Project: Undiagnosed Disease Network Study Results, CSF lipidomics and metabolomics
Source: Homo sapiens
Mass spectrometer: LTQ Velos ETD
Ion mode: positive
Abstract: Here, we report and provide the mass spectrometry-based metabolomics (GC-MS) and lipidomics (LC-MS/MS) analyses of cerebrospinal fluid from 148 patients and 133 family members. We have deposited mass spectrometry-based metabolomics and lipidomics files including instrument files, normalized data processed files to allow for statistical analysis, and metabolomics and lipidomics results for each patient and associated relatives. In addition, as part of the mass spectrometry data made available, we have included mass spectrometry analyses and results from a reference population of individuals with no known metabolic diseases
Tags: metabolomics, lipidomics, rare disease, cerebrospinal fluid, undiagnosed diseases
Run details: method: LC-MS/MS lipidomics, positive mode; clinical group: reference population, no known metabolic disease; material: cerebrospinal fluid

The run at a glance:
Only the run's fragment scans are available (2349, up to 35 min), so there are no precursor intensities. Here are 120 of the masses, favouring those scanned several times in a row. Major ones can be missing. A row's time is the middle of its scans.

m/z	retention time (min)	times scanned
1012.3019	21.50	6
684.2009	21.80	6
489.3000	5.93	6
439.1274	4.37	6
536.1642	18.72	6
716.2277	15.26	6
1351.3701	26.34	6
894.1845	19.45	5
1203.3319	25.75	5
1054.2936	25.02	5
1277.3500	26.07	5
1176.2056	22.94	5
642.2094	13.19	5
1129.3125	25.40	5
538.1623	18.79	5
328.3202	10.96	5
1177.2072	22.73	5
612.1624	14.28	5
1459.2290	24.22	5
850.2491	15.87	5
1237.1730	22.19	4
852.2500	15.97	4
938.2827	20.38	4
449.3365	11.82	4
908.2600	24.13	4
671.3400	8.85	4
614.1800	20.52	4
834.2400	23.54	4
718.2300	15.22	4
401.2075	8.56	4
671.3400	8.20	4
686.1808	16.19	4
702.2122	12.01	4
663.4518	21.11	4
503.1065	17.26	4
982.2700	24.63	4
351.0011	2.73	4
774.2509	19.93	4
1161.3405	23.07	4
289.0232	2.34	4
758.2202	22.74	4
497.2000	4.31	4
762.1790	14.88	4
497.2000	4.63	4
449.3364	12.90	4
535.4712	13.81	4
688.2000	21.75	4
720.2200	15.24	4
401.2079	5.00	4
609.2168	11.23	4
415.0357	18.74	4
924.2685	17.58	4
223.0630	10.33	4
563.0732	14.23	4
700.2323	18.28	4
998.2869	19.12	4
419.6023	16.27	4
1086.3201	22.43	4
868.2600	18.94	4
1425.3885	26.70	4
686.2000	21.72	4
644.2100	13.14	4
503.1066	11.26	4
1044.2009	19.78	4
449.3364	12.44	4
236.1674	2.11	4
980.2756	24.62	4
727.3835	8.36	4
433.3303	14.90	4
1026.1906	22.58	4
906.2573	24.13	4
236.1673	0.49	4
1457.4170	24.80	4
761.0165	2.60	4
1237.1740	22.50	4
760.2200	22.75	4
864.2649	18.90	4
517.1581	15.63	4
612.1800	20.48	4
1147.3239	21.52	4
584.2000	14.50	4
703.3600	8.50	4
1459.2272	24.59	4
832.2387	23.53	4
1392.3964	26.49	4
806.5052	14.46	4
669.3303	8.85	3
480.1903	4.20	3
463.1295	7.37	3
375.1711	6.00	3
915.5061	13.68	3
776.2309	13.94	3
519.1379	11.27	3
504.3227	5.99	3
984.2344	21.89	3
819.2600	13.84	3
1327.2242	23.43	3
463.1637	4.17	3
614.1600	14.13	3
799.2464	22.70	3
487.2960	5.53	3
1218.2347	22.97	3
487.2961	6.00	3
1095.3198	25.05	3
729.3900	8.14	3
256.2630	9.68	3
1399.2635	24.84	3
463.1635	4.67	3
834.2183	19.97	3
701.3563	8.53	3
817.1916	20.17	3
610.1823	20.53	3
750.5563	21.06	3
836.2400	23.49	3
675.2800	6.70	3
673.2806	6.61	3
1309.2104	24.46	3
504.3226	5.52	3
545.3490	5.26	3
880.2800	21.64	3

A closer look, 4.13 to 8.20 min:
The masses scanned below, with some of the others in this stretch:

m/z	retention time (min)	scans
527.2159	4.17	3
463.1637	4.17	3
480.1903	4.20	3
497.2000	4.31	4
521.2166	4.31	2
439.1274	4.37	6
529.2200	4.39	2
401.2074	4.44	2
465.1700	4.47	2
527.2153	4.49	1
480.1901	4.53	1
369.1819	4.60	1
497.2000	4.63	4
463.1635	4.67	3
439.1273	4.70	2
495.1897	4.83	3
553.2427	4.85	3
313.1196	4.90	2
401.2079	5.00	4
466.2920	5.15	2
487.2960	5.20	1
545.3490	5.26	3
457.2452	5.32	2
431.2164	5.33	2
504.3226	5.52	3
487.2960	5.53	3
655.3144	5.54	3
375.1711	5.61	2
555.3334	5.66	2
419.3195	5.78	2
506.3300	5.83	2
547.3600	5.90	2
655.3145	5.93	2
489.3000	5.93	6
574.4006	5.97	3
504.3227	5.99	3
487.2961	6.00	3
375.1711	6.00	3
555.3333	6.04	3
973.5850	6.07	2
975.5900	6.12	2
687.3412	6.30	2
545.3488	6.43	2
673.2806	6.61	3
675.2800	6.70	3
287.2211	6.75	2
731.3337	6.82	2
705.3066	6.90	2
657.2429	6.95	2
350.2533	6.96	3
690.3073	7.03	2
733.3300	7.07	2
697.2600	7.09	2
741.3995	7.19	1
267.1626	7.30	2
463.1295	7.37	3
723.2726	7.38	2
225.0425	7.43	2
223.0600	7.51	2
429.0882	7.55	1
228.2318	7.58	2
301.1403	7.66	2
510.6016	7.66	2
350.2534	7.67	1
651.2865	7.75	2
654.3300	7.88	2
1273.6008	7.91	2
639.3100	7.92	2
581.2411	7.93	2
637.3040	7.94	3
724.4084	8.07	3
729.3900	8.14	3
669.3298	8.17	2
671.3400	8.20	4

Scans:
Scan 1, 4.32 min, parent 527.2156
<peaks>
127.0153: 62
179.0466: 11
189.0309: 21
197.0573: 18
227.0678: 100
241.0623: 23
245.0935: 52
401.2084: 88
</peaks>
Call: C22H41O10P2+; most likely C22H40O10P2 as [M+H]+. No structure assigned.
Structure candidates for C22H40O10P2 [M+H]+, most likely first: COP(=O)(OC)OCC(CO)(CO)COP(=O)(OC)Oc1ccc(C(C)(C)C)cc1C(C)(C)C (in silico): 0.14 | other: 0.86
Assigned peaks: m/z 401.2084 C20H34O6P+ | m/z 245.0935 C11H18O4P+ | m/z 241.0623 C11H14O4P+ | m/z 227.0678 C7H16O6P+ | m/z 197.0573 C6H14O5P+ | m/z 189.0309 C7H10O4P+ | m/z 179.0466 C6H12O4P+ | m/z 127.0153 C2H8O4P+

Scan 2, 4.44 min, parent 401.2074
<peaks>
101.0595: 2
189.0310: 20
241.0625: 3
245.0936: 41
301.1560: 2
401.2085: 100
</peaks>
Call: Candidate ion formulas, none certain: C22H29N2O5+ 0.49; C20H34O6P+ 0.20. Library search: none.

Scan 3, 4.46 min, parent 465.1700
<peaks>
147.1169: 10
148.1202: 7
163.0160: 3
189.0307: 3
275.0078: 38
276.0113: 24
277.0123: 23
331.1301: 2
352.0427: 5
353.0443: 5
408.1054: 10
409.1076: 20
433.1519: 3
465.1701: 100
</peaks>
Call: Losses from the precursor: C4H8 to 409.1076. Small ions: 147.1169 C11H15+. Candidate ion formulas, none certain: C22H29N2O7S+ 0.10. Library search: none.

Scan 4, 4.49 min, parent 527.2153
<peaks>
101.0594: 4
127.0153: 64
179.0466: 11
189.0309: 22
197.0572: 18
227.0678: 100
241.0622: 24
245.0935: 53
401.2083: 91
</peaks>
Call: C22H41O10P2+; most likely C22H40O10P2 as [M+H]+. No structure assigned.
Structure candidates for C22H40O10P2 [M+H]+, most likely first: COP(=O)(OC)OCC(CO)(CO)COP(=O)(OC)Oc1ccc(C(C)(C)C)cc1C(C)(C)C (in silico): 0.14 | other: 0.86
Assigned peaks: m/z 401.2083 C20H34O6P+ | m/z 245.0935 C11H18O4P+ | m/z 241.0622 C11H14O4P+ | m/z 227.0678 C7H16O6P+ | m/z 197.0572 C6H14O5P+ | m/z 189.0309 C7H10O4P+ | m/z 179.0466 C6H12O4P+ | m/z 127.0153 C2H8O4P+ | m/z 101.0594 C5H9O2+

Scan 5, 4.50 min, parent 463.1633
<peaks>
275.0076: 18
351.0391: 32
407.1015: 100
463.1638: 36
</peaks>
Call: Losses from the precursor: C4H8 to 407.1015. Candidate ion formulas, none certain: C22H28N2O7P+ 0.08. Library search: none.

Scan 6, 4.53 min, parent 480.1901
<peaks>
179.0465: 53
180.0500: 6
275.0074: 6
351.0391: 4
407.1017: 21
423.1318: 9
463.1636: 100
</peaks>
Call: Losses from the precursor: NH3 to 463.1636. Candidate ion formulas, none certain: C27H27N3NaO4+ 0.21; C23H31ClN3O6+ 0.09. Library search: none.

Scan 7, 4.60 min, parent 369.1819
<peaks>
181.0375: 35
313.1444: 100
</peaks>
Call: Ion formula probably C21H25N2O4+.
Structure candidates for C21H26N2O5 [M+H-H2O]+, most likely first: Olodaterol, COc1ccc(CC(C)(C)NCC(O)c2cc(O)cc3c2OCC(=O)N3)cc1: 0.11 | other: 0.89
Assigned peaks: m/z 313.1444 C19H21O4+ (C2H4N2 lost)

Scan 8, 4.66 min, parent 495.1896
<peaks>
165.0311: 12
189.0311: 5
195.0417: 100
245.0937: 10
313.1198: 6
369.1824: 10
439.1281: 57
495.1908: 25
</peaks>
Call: Losses from the precursor: C4H8 to 439.1281. Candidate ion formulas, none certain: C21H37O9P2+ 0.16. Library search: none.

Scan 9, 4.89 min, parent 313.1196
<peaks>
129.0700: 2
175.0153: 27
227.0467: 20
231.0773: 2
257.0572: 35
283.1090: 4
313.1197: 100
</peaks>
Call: Losses from the precursor: CH2O to 283.1090, C4H8 to 257.0572. Candidate ion formulas, none certain: C15H22O5P+ 0.57; C17H17N2O4+ 0.15; C20H18NaO2+ 0.11. If right, neutral C15H21O5P, [M+H]+. Assuming C15H22O5P+: assigned product ions: 283.1090 C14H20O4P+, 257.0572 C11H14O5P+, 231.0773 C10H16O4P+, 227.0467 C10H12O4P+, 175.0153 C6H8O4P+, 129.0700 C10H9+. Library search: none.

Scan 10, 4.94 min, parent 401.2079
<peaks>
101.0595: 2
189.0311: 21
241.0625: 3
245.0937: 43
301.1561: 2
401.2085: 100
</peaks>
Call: Candidate ion formulas, none certain: C22H29N2O5+ 0.49; C20H34O6P+ 0.28. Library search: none.

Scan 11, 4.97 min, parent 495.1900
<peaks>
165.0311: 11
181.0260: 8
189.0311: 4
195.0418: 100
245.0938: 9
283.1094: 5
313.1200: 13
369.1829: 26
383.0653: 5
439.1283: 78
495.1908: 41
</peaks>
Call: Losses from the precursor: C4H8 to 439.1283. Candidate ion formulas, none certain: C21H37O9P2+ 0.20. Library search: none.

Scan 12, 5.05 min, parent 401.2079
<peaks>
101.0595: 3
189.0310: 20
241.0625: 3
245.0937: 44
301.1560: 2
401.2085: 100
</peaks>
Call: Candidate ion formulas, none certain: C22H29N2O5+ 0.55; C20H34O6P+ 0.28. If right, neutral C22H28N2O5, [M+H]+. Assuming C22H29N2O5+: assigned ions: 301.1560 C17H21N2O3+, 245.0937 C13H13N2O3+, 241.0625 C13H9N2O3+, 189.0310 C9H5N2O3+, 101.0595 C5H9O2+. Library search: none.

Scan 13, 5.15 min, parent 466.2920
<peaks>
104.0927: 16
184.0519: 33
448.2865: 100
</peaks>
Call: A weak lead: LPC 14:1, C22H44NO7P, [M+H]+. This scan alone may not settle the call.
Assigned peaks: m/z 448.2865 C22H43NO6P+ (H2O lost)

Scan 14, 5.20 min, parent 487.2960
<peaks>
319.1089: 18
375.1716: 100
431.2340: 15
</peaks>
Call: Tentatively CC(C)(C)c1cc2c(c(C(C)(C)C)c1)OP(=O)(O)Oc1c(cc(C(C)(C)C)cc1C(C)(C)C)C2 (C29H43O4P, [M+H]+). Likely class: Organic phosphoric acids and derivatives.
Structure candidates for C29H43O4P [M+H]+, most likely first: CC(C)(C)c1cc2c(c(C(C)(C)C)c1)OP(=O)(O)Oc1c(cc(C(C)(C)C)cc1C(C)(C)C)C2: 0.54 | CC(C)(C)c1ccc2c(C(C)(C)C)c1Cc1c(C(C)(C)C)ccc(c1C(C)(C)C)OP(=O)(O)O2: 0.04 | COP1(=O)Oc2c(cc(C(C)(C)C)cc2C(C)(C)C)-c2cc(C(C)(C)C)cc(C(C)(C)C)c2O1: 0.04 | CC(C)(C)c1cc2c(c(C(C)(C)C)c1)Cc1c(cc(C(C)(C)C)cc1C(C)(C)C)OP(=O)(O)O2: 0.04 | other: 0.34
Assigned peaks: m/z 431.2340 C25H36O4P+ (C4H8 lost) | m/z 375.1716 C21H28O4P+ | m/z 319.1089 C17H20O4P+

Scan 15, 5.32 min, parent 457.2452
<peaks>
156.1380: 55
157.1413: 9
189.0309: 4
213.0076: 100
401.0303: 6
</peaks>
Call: Candidate ion formulas, none certain: C24H33N4O5+ 0.10. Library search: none.

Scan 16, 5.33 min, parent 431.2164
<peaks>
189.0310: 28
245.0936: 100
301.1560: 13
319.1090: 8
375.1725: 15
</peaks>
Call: Candidate ion formulas, none certain: C23H31N2O6+ 0.14. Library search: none.

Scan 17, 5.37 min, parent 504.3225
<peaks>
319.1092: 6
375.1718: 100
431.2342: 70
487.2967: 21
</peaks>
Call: Tentatively CC(C)(C)c1cc2c(c(C(C)(C)C)c1)OP(=O)(O)Oc1c(cc(C(C)(C)C)cc1C(C)(C)C)C2 (C29H43O4P, [M+NH4]+).
Structure candidates for C29H43O4P [M+NH4]+, most likely first: CC(C)(C)c1cc2c(c(C(C)(C)C)c1)OP(=O)(O)Oc1c(cc(C(C)(C)C)cc1C(C)(C)C)C2: 0.62 | other: 0.38
Assigned peaks: m/z 487.2967 C29H44O4P+ (NH3 lost) | m/z 431.2342 C25H36O4P+ (C4H11N lost) | m/z 375.1718 C21H28O4P+ | m/z 319.1092 C17H20O4P+

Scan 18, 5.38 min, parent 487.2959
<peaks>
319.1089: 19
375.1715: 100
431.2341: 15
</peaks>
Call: Comes out with scan 17, and together they fit one molecule, C29H43O4P, as [M+NH4]+ there and [M+H]+ here. Tentatively CC(C)(C)c1cc2c(c(C(C)(C)C)c1)OP(=O)(O)Oc1c(cc(C(C)(C)C)cc1C(C)(C)C)C2 (C29H43O4P, [M+H]+). Likely class: Organic phosphoric acids and derivatives.
Structure candidates for C29H43O4P [M+H]+, most likely first: CC(C)(C)c1cc2c(c(C(C)(C)C)c1)OP(=O)(O)Oc1c(cc(C(C)(C)C)cc1C(C)(C)C)C2: 0.54 | CC(C)(C)c1ccc2c(C(C)(C)C)c1Cc1c(C(C)(C)C)ccc(c1C(C)(C)C)OP(=O)(O)O2: 0.04 | COP1(=O)Oc2c(cc(C(C)(C)C)cc2C(C)(C)C)-c2cc(C(C)(C)C)cc(C(C)(C)C)c2O1: 0.04 | CC(C)(C)c1cc2c(c(C(C)(C)C)c1)Cc1c(cc(C(C)(C)C)cc1C(C)(C)C)OP(=O)(O)O2: 0.04 | other: 0.34
Assigned peaks: m/z 431.2341 C25H36O4P+ (C4H8 lost) | m/z 375.1715 C21H28O4P+ | m/z 319.1089 C17H20O4P+

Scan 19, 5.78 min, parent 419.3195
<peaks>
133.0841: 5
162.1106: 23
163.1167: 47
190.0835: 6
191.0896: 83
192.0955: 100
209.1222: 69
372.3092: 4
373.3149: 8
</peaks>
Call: Candidate ion formulas, none certain: C23H47O4S+ 0.44. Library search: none.

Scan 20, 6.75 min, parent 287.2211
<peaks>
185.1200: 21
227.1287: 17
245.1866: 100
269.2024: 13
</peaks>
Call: Composition C16H31O4+; not identified further. This scan alone may not settle the call. Much of the strong signal is not assigned to this ion.

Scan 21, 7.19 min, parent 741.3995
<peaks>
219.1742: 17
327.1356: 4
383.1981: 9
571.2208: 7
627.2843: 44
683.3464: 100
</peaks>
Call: Candidate ion formulas, none certain: C33H61N2O16+ 0.10. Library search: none.

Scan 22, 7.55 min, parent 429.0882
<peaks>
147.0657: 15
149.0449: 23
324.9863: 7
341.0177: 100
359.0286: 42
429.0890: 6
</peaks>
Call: Likely siloxane background ion.

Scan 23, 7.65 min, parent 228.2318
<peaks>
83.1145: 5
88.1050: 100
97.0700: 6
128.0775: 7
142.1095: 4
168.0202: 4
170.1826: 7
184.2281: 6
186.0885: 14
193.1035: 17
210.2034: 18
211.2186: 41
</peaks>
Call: Ion formula probably C14H30NO+. This scan alone may not settle the call. Much of the strong signal is not assigned to this ion.

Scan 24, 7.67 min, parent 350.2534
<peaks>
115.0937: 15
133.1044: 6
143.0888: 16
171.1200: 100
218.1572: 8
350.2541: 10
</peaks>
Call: Candidate ion formulas, none certain: C21H36NOS+ 0.41. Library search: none.

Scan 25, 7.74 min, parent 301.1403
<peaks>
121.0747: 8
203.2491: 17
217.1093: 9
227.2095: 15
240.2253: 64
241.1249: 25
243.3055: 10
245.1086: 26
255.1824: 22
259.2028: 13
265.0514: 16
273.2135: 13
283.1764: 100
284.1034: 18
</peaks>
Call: Ion formula probably C16H22NaO4+. This scan alone may not settle the call.

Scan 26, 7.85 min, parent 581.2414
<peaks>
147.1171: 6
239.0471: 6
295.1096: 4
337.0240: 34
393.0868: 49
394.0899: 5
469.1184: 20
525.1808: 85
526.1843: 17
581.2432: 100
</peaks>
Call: Losses from the precursor: C4H8 to 525.1808. Small ions: 147.1171 C11H15+. No confident formula. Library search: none.

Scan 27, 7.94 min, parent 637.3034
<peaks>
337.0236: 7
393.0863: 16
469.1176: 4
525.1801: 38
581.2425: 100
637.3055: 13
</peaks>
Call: Ion formula probably C33H51O8P2+. Another ion of the same compound would help confirm this.
Assigned peaks: m/z 637.3055 C33H51O8P2+ (precursor) | m/z 581.2425 C29H43O8P2+ (C4H8 lost) | m/z 525.1801 C25H35O8P2+ | m/z 469.1176 C21H27O8P2+ | m/z 393.0863 C15H23O8P2+ | m/z 337.0236 C11H15O8P2+

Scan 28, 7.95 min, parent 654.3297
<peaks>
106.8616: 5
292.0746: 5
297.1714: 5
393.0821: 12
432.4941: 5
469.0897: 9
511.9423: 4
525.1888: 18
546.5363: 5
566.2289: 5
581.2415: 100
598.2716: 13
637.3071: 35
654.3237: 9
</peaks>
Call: C33H54NO8P2+; most likely C33H50O8P2 as [M+NH4]+. No structure assigned. This scan alone may not settle the call.
Structure candidates for C33H50O8P2 [M+NH4]+, most likely first: CC(C)(C)c1ccc(OP2(=O)OCC3(CO2)COP(=O)(Oc2ccc(C(C)(C)C)cc2C(C)(C)C)OC3)c(C(C)(C)C)c1: 0.28 | other: 0.72
Assigned peaks: m/z 637.3071 C33H51O8P2+ (NH3 lost) | m/z 598.2716 C29H46NO8P2+ (C4H8 lost) | m/z 581.2415 C29H43O8P2+ (C4H11N lost) | m/z 297.1714 C16H25O5+

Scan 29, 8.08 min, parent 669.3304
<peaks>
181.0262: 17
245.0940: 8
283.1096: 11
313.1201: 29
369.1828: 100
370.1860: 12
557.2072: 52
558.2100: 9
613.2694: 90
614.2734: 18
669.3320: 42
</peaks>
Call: Losses from the precursor: C4H8 to 613.2694. Candidate ion formulas, none certain: C41H46N2NaO5+ 0.24. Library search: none.

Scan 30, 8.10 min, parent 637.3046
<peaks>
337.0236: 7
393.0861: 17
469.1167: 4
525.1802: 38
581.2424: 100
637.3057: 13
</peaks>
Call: Appears at about the same time as scan 28, and together they fit one molecule, C33H50O8P2, as [M+NH4]+ there and [M+H]+ here. That would make the ion C33H51O8P2+.
Assigned peaks: m/z 637.3057 C33H51O8P2+ (precursor) | m/z 581.2424 C29H43O8P2+ (C4H8 lost) | m/z 525.1802 C25H35O8P2+ | m/z 469.1167 C21H27O8P2+ | m/z 393.0861 C15H23O8P2+ | m/z 337.0236 C11H15O8P2+

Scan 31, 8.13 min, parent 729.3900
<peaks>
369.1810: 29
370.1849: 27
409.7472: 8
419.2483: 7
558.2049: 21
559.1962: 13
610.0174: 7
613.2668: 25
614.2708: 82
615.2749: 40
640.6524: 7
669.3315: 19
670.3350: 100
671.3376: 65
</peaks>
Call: No confident formula. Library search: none.

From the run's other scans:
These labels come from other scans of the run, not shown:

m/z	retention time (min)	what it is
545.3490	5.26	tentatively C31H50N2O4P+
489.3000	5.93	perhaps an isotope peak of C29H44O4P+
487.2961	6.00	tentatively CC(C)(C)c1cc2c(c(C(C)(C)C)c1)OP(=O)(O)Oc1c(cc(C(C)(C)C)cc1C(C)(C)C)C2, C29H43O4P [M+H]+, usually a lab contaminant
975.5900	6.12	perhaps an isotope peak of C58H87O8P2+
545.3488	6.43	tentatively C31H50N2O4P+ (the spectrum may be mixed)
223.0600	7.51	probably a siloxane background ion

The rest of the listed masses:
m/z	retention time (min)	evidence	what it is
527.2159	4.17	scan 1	probably C22H40O10P2 [M+H]+
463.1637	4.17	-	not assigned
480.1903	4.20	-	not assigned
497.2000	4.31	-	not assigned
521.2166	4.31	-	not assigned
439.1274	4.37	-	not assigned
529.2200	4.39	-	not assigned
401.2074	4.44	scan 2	not assigned
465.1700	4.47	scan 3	not assigned
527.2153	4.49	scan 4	probably C22H40O10P2 [M+H]+
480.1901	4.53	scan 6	not assigned
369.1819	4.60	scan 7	tentatively C21H25N2O4+
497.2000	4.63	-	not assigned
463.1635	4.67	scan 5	not assigned
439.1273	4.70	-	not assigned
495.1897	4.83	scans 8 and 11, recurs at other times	not assigned (perhaps background, or a peak's tail)
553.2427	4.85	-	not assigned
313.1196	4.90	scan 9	not assigned
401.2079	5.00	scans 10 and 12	not assigned
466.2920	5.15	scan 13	tentatively LPC 14:1, C22H44NO7P [M+H]+
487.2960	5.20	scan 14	tentatively CC(C)(C)c1cc2c(c(C(C)(C)C)c1)OP(=O)(O)Oc1c(cc(C(C)(C)C)cc1C(C)(C)C)C2, C29H43O4P [M+H]+, usually a lab contaminant
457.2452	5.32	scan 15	not assigned
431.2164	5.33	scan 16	not assigned
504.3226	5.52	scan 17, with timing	probably [M+NH4]+ of the molecule that gives 487.2960 (C29H43O4P), usually a lab contaminant
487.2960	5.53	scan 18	tentatively CC(C)(C)c1cc2c(c(C(C)(C)C)c1)OP(=O)(O)Oc1c(cc(C(C)(C)C)cc1C(C)(C)C)C2, C29H43O4P [M+H]+, usually a lab contaminant
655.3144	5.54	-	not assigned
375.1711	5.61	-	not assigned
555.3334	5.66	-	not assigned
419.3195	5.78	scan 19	not assigned
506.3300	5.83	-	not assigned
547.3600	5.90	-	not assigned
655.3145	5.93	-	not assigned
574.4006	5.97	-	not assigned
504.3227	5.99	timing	probably [M+NH4]+ of the molecule that gives 487.2961 (C29H43O4P), usually a lab contaminant
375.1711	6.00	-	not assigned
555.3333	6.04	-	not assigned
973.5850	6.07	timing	probably [2M+H]+ of the molecule that gives 487.2961 (C29H43O4P), usually a lab contaminant
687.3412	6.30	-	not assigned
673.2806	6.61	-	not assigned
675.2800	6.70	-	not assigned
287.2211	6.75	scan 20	probably C16H31O4+ (the spectrum may be mixed)
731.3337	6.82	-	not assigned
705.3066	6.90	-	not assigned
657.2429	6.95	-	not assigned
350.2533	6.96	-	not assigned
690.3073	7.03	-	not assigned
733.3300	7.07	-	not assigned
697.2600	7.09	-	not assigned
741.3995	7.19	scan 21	not assigned
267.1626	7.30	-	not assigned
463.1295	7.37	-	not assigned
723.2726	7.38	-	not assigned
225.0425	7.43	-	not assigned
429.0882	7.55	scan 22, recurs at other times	probably a siloxane background ion (perhaps background, or a peak's tail)
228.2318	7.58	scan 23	tentatively C14H30NO+ (the spectrum may be mixed)
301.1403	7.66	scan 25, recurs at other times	tentatively C16H22NaO4+ (perhaps background, or a peak's tail)
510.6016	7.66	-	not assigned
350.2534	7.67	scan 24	not assigned
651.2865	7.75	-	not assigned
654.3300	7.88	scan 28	probably C33H50O8P2 [M+NH4]+
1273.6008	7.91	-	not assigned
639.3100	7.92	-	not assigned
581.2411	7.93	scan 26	not assigned
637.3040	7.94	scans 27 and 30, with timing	probably [M+H]+ of the molecule that gives 654.3300 (C33H50O8P2)
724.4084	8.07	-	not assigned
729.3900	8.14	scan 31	not assigned
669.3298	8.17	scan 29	not assigned
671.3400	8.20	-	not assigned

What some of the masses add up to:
- At 5.53 min, 2 masses probably come from one molecule, tentatively CC(C)(C)c1cc2c(c(C(C)(C)C)c1)OP(=O)(O)Oc1c(cc(C(C)(C)C)cc1C(C)(C)C)C2 (C29H43O4P), usually a lab contaminant: 487.2960 [M+H]+ and 504.3226 [M+NH4]+.
- At 6.00 min, 3 masses probably come from one molecule, tentatively CC(C)(C)c1cc2c(c(C(C)(C)C)c1)OP(=O)(O)Oc1c(cc(C(C)(C)C)cc1C(C)(C)C)C2 (C29H43O4P), usually a lab contaminant: 487.2961 [M+H]+, 504.3227 [M+NH4]+ and 973.5850 [2M+H]+.
- At 7.88 min, 2 masses probably come from one molecule, C33H50O8P2: 654.3300 [M+NH4]+ and 637.3040 [M+H]+.